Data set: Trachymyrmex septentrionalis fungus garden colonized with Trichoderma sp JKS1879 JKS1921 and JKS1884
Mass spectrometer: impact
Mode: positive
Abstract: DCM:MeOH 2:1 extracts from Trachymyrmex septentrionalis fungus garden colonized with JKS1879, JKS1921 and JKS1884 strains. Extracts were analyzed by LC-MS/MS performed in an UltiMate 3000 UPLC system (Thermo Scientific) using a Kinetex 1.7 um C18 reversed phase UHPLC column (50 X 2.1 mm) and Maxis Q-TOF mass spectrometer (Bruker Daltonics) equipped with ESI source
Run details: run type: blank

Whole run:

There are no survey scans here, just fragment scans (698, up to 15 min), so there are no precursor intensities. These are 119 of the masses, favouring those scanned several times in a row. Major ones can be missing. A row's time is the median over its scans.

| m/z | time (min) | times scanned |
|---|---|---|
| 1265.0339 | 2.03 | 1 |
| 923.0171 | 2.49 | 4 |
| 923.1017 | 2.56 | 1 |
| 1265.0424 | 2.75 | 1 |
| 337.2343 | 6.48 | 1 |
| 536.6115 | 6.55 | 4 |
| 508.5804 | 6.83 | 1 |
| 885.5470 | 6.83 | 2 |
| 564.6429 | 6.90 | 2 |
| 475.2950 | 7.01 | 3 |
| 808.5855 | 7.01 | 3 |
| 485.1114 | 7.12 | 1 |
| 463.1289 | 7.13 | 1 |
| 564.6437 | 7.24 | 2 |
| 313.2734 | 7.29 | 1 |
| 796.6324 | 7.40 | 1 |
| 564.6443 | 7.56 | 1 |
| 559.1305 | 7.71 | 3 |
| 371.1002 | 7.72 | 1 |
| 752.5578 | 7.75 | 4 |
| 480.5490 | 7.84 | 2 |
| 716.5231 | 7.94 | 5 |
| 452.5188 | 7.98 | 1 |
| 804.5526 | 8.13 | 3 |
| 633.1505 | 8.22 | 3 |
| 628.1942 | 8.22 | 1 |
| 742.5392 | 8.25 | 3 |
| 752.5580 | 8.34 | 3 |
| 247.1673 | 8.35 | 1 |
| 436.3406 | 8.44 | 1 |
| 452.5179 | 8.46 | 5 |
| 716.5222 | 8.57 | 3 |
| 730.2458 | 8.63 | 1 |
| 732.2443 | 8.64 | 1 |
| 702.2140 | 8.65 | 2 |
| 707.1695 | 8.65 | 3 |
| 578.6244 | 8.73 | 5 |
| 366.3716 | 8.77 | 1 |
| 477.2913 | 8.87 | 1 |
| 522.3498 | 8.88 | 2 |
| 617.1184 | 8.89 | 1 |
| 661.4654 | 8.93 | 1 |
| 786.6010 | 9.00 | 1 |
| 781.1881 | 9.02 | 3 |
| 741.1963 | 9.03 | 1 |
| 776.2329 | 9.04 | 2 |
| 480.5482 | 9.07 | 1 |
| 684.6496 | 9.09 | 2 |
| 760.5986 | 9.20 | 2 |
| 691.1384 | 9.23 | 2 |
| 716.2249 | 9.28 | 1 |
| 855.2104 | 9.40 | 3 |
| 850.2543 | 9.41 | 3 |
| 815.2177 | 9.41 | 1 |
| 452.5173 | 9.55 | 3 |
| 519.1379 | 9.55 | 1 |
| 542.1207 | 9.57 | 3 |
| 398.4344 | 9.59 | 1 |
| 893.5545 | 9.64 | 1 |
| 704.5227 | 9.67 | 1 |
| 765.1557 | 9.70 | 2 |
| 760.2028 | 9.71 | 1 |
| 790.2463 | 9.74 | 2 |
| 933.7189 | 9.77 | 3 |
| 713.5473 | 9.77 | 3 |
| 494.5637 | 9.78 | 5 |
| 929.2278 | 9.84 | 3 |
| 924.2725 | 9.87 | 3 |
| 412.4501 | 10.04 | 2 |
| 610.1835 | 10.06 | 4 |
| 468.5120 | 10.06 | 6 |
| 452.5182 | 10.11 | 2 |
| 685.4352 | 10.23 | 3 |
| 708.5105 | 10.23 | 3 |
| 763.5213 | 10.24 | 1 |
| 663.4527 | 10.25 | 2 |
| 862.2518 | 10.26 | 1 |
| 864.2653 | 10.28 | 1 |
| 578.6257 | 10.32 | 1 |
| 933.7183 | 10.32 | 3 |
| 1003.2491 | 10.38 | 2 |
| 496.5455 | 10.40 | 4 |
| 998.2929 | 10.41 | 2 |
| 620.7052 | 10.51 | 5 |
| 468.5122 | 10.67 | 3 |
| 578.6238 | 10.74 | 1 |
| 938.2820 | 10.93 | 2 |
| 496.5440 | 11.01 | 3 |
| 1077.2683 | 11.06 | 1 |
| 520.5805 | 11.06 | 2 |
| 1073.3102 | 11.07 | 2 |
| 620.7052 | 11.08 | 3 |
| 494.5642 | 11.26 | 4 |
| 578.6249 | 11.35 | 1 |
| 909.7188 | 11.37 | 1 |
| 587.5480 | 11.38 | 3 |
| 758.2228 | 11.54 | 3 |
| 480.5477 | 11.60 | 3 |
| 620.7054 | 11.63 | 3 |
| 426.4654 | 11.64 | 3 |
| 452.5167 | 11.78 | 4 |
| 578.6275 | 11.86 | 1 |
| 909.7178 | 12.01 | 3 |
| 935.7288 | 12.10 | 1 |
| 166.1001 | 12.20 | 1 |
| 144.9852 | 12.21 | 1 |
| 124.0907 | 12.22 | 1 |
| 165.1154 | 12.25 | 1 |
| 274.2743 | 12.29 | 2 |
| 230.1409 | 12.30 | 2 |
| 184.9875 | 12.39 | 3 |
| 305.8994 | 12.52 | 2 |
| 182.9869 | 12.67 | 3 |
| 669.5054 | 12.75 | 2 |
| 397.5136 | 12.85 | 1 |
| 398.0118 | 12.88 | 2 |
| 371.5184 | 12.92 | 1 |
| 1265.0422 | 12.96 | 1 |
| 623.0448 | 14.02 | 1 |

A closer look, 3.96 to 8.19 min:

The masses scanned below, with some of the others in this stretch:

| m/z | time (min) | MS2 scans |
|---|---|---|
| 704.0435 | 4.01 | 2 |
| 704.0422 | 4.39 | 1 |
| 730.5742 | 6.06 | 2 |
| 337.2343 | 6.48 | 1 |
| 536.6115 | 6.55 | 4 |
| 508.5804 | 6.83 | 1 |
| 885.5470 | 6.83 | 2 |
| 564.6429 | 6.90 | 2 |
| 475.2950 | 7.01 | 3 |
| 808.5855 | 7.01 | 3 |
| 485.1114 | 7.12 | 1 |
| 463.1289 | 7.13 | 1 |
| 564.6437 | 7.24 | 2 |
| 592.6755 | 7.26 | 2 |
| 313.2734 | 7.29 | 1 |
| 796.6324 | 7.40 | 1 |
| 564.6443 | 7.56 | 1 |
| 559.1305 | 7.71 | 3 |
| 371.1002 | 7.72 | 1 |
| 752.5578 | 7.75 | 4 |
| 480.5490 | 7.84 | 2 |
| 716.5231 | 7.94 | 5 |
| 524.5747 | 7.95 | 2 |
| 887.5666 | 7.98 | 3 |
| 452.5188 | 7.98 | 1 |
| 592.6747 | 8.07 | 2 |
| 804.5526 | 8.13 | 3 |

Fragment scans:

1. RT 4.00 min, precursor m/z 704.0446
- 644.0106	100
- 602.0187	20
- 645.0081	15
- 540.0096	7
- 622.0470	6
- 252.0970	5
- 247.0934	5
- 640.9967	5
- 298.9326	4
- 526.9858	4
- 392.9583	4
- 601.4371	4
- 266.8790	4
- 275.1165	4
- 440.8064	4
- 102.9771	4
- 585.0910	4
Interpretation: Peaks explained: 645.0081 C17H17ClF3N2O19+, 640.9967 C17H16ClF2N2O20+, 102.9771 CH2ClF2O+. Level 4: C19H21ClF3N3O20 | [M+H]+.

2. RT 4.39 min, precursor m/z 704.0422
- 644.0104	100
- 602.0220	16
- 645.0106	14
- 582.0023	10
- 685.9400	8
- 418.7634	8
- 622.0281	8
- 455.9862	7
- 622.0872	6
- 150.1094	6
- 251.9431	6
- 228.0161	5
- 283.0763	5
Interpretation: Level 4: C19H21ClF3N3O20 | [M+H]+.

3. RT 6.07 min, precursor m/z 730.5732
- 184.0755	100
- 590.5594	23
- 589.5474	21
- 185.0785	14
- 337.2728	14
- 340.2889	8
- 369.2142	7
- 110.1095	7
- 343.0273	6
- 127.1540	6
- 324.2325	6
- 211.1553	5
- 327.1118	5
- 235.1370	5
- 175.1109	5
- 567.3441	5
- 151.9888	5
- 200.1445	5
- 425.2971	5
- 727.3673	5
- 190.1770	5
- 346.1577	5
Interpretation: Fragments: 340.2889 C20H38NO3+, 200.1445 C14H18N+. Best ion formula, uncertain: C41H81NO7P+. (p = 0.83)

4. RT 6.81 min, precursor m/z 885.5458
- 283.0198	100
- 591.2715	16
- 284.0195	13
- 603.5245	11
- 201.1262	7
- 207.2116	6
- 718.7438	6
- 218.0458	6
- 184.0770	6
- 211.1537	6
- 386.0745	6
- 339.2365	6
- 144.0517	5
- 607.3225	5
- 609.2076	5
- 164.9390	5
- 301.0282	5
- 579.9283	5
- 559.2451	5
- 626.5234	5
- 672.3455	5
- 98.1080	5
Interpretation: Likely the lipid PI 36:2 (C45H83O13P, [M+Na]+). (p = 0.80)

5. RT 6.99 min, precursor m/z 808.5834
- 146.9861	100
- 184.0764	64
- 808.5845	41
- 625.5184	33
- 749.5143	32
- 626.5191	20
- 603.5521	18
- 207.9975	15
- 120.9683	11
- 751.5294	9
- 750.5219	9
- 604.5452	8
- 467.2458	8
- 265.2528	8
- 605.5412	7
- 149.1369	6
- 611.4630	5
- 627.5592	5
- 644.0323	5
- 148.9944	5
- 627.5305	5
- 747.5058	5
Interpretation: Likely the lipid PC 38:5 (C46H82NO8P, [M+H]+). (p = 0.75)

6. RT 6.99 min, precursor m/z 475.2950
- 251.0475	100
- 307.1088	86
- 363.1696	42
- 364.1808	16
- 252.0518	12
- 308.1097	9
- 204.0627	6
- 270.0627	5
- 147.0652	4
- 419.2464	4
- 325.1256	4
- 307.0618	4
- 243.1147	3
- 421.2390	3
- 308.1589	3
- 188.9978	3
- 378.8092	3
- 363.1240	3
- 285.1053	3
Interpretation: C28H44O4P+; most likely C28H43O4P as [M+H]+. No structure assigned. (p = 0.88) Likely class: Organic phosphoric acids and derivatives.

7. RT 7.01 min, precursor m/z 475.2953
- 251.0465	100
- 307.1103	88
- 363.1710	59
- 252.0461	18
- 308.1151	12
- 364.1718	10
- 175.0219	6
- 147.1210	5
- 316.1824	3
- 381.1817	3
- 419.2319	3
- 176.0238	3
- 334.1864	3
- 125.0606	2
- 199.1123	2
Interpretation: C28H44O4P+; most likely C28H43O4P as [M+H]+. No structure assigned. (p = 0.89) Likely class: Organic phosphoric acids and derivatives.

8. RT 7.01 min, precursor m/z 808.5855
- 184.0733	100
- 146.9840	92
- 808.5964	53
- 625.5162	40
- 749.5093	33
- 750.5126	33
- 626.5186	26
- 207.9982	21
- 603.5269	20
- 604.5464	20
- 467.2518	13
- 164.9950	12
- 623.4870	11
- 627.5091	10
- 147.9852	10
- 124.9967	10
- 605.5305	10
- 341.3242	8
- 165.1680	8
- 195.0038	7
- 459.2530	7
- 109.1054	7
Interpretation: Likely the lipid PC 38:5 (C46H82NO8P, [M+H]+). (p = 0.75)

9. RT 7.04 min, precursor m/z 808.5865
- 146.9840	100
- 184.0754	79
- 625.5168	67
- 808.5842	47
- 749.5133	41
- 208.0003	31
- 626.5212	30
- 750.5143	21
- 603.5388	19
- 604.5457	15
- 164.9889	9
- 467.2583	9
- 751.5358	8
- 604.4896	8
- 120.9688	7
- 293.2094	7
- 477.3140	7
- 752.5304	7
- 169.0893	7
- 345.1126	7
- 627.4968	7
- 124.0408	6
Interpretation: Likely the lipid PC 38:5 (C46H82NO8P, [M+H]+). (p = 0.88)

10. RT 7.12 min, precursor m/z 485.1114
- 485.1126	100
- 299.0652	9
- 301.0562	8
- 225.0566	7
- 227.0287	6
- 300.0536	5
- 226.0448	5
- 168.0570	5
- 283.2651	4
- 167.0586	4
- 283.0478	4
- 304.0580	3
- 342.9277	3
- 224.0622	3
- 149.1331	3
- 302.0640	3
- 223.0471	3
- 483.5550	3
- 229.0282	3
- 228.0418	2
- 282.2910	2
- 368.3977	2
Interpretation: The ion is C23H21F3N2NaO3S+. Another ion of the same compound would help confirm this. (p = 0.90)

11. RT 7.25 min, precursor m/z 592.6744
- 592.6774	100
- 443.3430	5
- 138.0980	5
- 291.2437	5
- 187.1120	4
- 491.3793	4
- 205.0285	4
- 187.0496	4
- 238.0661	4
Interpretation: Best ion formula, uncertain: C41H86N+. A better scan would help confirm this.

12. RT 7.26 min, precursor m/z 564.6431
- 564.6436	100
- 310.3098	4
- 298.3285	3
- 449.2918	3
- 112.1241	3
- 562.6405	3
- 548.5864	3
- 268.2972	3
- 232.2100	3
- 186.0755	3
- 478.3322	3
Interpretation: Best ion formula, uncertain: C39H82N+. A better scan would help confirm this.

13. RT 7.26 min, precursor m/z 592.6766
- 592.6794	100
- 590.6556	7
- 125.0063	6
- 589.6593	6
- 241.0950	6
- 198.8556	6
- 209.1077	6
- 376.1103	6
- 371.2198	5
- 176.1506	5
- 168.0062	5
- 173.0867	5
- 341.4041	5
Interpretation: Best ion formula, uncertain: C41H86N+. A better scan would help confirm this.

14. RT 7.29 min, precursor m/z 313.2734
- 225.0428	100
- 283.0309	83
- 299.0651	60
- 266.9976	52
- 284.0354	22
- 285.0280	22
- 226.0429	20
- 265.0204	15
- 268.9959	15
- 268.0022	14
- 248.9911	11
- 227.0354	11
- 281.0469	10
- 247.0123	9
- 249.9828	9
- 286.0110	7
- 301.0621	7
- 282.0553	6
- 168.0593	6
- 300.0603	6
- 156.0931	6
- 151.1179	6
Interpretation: Likely siloxane background ion. (p = 0.95)

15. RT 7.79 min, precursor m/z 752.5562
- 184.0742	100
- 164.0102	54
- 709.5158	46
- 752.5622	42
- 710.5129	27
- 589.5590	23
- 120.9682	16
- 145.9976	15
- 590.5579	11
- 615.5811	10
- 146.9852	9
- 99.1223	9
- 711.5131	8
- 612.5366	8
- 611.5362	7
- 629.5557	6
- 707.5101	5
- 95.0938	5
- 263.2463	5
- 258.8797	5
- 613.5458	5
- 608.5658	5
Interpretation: Best ion formula, uncertain: C43H79NO7P+. (p = 0.58)

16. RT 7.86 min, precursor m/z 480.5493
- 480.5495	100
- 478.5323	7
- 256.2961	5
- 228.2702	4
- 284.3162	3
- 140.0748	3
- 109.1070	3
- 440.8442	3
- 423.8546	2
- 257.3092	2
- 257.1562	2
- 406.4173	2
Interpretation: The ion is C33H70N+.

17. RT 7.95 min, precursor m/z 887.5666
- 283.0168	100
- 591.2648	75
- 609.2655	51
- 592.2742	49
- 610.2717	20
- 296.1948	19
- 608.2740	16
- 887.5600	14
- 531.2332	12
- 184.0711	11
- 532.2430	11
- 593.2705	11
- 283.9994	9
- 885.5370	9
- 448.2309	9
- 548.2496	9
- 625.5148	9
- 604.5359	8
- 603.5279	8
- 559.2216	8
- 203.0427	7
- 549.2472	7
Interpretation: Assigned product ions: 592.2742 C37H38NO6+, 591.2648 C35H35N4O5+. Best ion formula, uncertain: C55H75N4O6+. (p = 0.65). Likely class: Tetrapyrroles and derivatives.
Ranked candidates for C55H74N4O6 [M+H]+:
- Bacteriochlorophyll B, CC=C1c2cc3[nH]c4c(c3C)C(=O)C(C(=O)OC)c4c3nc(cc4[nH]c(cc(n2)C1C)c(C(C)=O)c4C)C(C)C3CCC(=O)OCC=C(C)CCCC(C)CCCC(C)CCCC(C)C: 0.20
- other: 0.80

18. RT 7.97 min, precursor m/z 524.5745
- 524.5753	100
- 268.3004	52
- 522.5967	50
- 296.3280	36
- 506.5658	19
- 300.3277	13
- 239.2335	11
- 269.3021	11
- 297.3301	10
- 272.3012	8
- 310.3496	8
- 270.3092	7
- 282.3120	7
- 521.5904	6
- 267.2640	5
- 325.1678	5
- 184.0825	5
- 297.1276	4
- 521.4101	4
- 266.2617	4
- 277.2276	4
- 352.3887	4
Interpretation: Peaks explained: 506.5658 C35H72N+, 310.3496 C21H44N+, 300.3277 C19H42NO+, 268.3004 C18H38N+. C35H74NO+; most likely C35H73NO as [M+H]+. No structure assigned.

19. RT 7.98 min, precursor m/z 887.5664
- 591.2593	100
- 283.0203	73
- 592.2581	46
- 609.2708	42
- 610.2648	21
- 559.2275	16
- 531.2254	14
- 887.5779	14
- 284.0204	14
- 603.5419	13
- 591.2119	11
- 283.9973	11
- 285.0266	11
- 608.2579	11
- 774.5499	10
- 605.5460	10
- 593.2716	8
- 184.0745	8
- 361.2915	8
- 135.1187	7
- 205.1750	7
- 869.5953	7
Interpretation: Best ion formula, uncertain: C55H75N4O6+. (p = 0.60). Likely class: Tetrapyrroles and derivatives.
Ranked candidates for C55H74N4O6 [M+H]+:
- Bacteriochlorophyll B, CC=C1c2cc3[nH]c4c(c3C)C(=O)C(C(=O)OC)c4c3nc(cc4[nH]c(cc(n2)C1C)c(C(C)=O)c4C)C(C)C3CCC(=O)OCC=C(C)CCCC(C)CCCC(C)CCCC(C)C: 0.29
- C=Cc1c2[nH]c(c1C)C=C1NC(=C3c4[nH]c(c(C)c4C(=O)C3C(=O)OC)C=c3[nH]c(c(C=O)c3CC)=C2)C(CCC(=O)OCC=C(C)CCCC(C)CCCC(C)CCCC(C)C)C1C: 0.04
- other: 0.67

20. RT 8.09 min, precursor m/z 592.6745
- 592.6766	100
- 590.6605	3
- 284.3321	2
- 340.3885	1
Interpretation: The ion is C41H86N+.

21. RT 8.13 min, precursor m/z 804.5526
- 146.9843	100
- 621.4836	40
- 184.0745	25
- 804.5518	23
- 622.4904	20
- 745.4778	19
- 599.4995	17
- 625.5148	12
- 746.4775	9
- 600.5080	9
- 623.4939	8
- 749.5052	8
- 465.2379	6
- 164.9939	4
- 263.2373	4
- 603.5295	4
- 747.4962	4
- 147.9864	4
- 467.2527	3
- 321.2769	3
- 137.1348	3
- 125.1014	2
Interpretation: Assigned ions: 746.4775 C40H70NNaO8P+, 745.4778 C41H71NaO8P+, 164.9939 C2H7NaO5P+, 146.9843 C4H4O4P+. Tentatively the lipid PC 36:4 (C44H80NO8P, [M+Na]+). (p = 0.59)

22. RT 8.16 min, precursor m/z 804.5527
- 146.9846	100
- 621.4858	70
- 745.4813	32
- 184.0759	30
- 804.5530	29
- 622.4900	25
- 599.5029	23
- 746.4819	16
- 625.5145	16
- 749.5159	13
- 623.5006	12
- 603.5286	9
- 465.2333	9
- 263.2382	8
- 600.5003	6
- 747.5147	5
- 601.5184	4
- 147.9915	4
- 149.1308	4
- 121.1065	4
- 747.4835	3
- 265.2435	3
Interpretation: Tentatively the lipid PC 36:4 (C44H80NO8P, [M+Na]+). (p = 0.58)

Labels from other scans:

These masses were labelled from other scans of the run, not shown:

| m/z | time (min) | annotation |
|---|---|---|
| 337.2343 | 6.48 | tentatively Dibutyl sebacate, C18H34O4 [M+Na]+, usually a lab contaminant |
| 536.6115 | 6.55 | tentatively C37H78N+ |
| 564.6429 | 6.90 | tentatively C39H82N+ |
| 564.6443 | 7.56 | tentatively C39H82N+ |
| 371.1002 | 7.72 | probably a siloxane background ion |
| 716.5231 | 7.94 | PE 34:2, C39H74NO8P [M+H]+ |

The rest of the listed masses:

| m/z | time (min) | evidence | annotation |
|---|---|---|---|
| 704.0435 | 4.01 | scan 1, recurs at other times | probably C19H21ClF3N3O20 [M+H]+ (perhaps background, or a peak's tail) |
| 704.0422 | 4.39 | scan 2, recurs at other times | probably C19H21ClF3N3O20 [M+H]+ (perhaps background, or a peak's tail) |
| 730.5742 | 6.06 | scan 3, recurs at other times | tentatively C41H81NO7P+ (perhaps background, or a peak's tail) |
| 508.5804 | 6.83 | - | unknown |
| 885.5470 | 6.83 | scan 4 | likely PI 36:2, C45H83O13P [M+Na]+ |
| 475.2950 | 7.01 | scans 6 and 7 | probably C28H43O4P [M+H]+ |
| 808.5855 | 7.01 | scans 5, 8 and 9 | likely PC 38:5, C46H82NO8P [M+H]+ |
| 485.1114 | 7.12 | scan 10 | probably C23H21F3N2NaO3S+ |
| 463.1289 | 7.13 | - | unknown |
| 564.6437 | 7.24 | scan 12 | tentatively C39H82N+ |
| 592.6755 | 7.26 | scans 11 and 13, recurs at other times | tentatively C41H86N+ (perhaps background, or a peak's tail) |
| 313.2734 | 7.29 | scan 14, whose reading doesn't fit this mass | unknown |
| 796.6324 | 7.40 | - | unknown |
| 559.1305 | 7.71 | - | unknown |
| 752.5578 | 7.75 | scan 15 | tentatively C43H79NO7P+ |
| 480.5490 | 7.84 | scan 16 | probably C33H70N+ |
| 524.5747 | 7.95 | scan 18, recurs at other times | probably C35H73NO [M+H]+ (perhaps background, or a peak's tail) |
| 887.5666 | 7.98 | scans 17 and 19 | tentatively C55H75N4O6+ |
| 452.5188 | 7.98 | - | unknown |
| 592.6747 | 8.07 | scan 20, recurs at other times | probably C41H86N+ (perhaps background, or a peak's tail) |
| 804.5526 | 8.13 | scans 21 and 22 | tentatively PC 36:4, C44H80NO8P [M+Na]+ |